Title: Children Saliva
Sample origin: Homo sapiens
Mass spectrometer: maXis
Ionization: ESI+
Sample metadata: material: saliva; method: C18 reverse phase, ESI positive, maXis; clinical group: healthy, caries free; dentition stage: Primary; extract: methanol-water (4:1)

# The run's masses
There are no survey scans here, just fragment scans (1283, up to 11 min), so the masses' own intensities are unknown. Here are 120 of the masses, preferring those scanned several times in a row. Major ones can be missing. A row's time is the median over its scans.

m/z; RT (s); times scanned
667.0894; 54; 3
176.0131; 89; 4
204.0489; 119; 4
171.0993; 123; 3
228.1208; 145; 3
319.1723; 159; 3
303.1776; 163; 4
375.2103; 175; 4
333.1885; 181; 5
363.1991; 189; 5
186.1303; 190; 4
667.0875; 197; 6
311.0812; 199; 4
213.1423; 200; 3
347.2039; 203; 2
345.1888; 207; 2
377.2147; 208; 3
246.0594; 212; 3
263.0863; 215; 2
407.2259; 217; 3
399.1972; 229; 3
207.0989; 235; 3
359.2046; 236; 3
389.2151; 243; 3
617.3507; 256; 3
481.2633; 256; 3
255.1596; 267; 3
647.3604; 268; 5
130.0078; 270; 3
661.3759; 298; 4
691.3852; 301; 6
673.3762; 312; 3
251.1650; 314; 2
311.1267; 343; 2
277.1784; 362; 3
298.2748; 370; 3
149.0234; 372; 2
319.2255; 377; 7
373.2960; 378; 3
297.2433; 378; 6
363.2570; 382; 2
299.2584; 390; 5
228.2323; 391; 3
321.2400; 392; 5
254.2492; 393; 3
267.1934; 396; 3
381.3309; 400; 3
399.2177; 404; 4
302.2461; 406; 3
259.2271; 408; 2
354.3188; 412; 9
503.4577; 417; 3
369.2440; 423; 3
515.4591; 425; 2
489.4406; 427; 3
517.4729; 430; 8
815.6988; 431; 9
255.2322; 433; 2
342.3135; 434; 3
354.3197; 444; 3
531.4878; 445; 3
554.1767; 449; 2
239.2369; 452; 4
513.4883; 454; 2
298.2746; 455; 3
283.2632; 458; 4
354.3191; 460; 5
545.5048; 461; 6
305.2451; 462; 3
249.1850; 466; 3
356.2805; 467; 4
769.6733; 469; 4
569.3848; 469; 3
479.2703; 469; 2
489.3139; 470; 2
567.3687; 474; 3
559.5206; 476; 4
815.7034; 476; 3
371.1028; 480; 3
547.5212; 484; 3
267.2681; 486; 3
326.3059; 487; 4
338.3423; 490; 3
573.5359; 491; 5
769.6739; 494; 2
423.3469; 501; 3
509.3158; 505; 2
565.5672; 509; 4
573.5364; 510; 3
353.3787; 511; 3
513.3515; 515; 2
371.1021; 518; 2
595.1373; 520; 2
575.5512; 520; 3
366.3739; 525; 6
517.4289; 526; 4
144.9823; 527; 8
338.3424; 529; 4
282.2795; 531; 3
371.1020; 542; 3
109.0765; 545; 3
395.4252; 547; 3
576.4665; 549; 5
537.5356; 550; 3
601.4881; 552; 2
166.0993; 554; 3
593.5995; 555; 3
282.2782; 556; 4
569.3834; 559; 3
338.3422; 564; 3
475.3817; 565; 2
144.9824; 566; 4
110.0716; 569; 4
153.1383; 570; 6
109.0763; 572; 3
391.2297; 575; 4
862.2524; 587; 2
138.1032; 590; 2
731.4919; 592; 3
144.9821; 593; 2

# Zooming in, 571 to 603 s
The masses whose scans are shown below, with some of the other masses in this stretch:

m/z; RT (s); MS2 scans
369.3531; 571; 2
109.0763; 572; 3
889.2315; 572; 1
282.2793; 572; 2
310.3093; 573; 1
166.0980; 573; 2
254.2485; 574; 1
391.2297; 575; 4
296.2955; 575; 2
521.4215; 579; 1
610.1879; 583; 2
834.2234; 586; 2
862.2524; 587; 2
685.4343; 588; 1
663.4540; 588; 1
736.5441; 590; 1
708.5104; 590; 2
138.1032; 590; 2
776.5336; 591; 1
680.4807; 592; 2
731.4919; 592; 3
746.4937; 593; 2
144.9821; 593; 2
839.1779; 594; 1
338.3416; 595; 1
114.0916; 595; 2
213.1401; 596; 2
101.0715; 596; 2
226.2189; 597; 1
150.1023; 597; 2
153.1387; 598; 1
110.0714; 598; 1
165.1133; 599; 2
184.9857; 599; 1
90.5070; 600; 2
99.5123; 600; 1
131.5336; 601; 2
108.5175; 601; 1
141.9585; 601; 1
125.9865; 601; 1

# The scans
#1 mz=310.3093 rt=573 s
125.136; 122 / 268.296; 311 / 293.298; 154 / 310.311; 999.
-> The ion is C20H40NO+. This scan alone may not settle the call.

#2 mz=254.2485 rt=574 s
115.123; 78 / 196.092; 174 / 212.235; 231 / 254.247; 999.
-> Ion formula probably C16H32NO+. This scan alone may not settle the call.

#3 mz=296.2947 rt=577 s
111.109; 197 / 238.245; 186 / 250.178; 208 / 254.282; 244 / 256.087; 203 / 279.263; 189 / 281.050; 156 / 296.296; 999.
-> Ion formula probably C19H38NO+.

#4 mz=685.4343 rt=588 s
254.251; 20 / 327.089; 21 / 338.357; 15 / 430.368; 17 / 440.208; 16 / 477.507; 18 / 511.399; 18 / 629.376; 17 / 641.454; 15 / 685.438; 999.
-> The ion is C42H63NaO4P+. Another ion of the same compound would help confirm this.

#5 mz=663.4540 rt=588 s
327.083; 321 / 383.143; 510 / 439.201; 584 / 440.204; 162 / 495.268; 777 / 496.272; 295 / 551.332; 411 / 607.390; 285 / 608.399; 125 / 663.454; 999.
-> [M+H]+ of Tris(2,4-di-tert-butylphenyl)phosphate (C42H63O4P); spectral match. P(=O)(Oc1ccc(C(C)(C)C)cc1C(C)(C)C)(Oc1ccc(C(C)(C)C)cc1C(C)(C)C)Oc1ccc(C(C)(C)C)cc1C(C)(C)C. Compound class: Organic acids and derivatives / Organic phosphoric acids and derivatives.
Annotated peaks: 663.454: precursor; 608.399: C38H57O4P+•; 607.390: C38H56O4P+; 551.332: C34H48O4P+; 495.268: C30H40O4P+; 439.201: C26H32O4P+

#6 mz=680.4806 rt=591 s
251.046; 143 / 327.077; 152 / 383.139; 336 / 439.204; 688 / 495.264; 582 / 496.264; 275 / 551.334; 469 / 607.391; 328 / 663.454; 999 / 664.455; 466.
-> Elutes with scan 5, and the two masses fit one molecule, C42H63O4P, as [M+H]+ there and [M+NH4]+ here. That would make the ion C42H67NO4P+.
Annotated peaks: 663.454: C42H64O4P+; 607.391: C38H56O4P+; 496.264: C29H39NO4P+; 495.264: C30H40O4P+; 439.204: C26H32O4P+; 383.139: C22H24O4P+; 327.077: C18H16O4P+; 251.046: C12H12O4P+

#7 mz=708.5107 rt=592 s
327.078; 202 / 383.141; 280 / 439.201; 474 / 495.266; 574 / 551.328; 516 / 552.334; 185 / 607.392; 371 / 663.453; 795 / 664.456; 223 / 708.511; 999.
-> Ranked ion formulas (unconfirmed): C37H76NO7P2+, score 0.23. Precursor loses C2H7N to 663.453.

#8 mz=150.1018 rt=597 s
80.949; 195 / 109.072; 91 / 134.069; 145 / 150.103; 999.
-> Ion formula probably C8H12N3+. This scan alone may not settle the call.

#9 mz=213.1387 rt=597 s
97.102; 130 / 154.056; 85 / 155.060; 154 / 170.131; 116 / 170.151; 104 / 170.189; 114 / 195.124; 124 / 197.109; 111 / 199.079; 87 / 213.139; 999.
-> Ion formula probably C14H17N2+.

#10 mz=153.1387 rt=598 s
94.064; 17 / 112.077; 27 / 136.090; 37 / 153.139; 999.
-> Ion formula probably C9H17N2+.

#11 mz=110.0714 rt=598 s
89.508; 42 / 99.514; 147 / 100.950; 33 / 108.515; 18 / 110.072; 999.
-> Ion formula probably C5H8N3+. This scan alone may not settle the call.

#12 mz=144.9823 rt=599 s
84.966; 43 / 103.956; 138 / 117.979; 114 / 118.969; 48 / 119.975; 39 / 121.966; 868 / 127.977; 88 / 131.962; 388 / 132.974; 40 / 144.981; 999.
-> Likely inorganic or metal-containing ion.

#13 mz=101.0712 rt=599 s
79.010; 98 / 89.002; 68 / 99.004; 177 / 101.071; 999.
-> Ion C4H9N2O+, likely [M+H]+ of C4H8N2O; structure open.

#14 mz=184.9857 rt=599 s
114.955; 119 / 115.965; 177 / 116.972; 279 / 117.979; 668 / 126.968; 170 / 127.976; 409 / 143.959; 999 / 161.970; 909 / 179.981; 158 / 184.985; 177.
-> Likely inorganic or metal-containing ion.

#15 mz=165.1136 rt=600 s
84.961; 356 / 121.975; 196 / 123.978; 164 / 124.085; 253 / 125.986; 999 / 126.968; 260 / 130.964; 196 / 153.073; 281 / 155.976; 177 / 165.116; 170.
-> Ion formula probably C8H13N4+. This scan alone may not settle the call. Much of the strong signal is not assigned to this ion.

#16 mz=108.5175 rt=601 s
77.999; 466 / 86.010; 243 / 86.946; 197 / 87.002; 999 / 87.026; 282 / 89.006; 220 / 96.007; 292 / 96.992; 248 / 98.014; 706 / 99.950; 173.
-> Likely inorganic or metal-containing ion. This scan alone may not settle the call.

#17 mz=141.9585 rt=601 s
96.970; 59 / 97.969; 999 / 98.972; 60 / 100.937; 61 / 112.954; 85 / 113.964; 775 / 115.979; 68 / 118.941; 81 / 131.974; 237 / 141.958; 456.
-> Likely inorganic or metal-containing ion.

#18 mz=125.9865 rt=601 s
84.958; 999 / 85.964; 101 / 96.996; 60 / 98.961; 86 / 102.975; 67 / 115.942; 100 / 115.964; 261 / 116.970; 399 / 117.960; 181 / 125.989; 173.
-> Likely inorganic or metal-containing ion.

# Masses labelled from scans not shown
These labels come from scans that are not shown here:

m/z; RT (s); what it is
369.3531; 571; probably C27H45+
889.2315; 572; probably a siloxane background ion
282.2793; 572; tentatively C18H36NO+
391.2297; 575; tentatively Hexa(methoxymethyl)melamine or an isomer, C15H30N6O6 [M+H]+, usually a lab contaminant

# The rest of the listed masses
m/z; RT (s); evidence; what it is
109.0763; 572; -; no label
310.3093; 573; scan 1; probably C20H40NO+
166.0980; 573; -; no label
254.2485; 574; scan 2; tentatively C16H32NO+
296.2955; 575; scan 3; tentatively C19H38NO+
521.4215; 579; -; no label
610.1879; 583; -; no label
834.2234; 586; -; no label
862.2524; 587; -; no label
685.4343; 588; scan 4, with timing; probably [M+Na]+ of the molecule that gives 663.4540 (putatively Tris(2,4-di-tert-butylphenyl)phosphate), usually a lab contaminant
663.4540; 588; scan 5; putatively Tris(2,4-di-tert-butylphenyl)phosphate, C42H63O4P [M+H]+, usually a lab contaminant
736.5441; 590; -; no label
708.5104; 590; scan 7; no label
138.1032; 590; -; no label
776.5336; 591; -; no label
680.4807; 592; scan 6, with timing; probably [M+NH4]+ of the molecule that gives 663.4540 (putatively Tris(2,4-di-tert-butylphenyl)phosphate), usually a lab contaminant
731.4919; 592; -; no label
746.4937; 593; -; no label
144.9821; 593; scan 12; probably an inorganic or metal-containing ion
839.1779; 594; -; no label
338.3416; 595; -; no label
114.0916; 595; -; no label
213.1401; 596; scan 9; tentatively C14H17N2+
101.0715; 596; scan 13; probably C4H8N2O [M+H]+
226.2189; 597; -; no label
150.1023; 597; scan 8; tentatively C8H12N3+
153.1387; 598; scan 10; tentatively C9H17N2+
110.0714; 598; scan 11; tentatively C5H8N3+
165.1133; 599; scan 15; tentatively C8H13N4+ (the spectrum may be mixed)
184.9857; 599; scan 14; probably an inorganic or metal-containing ion
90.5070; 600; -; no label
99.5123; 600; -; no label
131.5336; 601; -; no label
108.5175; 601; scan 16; probably an inorganic or metal-containing ion
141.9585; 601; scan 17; probably an inorganic or metal-containing ion
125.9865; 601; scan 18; probably an inorganic or metal-containing ion

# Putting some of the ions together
- At 588 s, 3 masses probably come from one molecule, putatively Tris(2,4-di-tert-butylphenyl)phosphate (C42H63O4P), usually a lab contaminant: 663.4540 [M+H]+, 685.4343 [M+Na]+ and 680.4807 [M+NH4]+.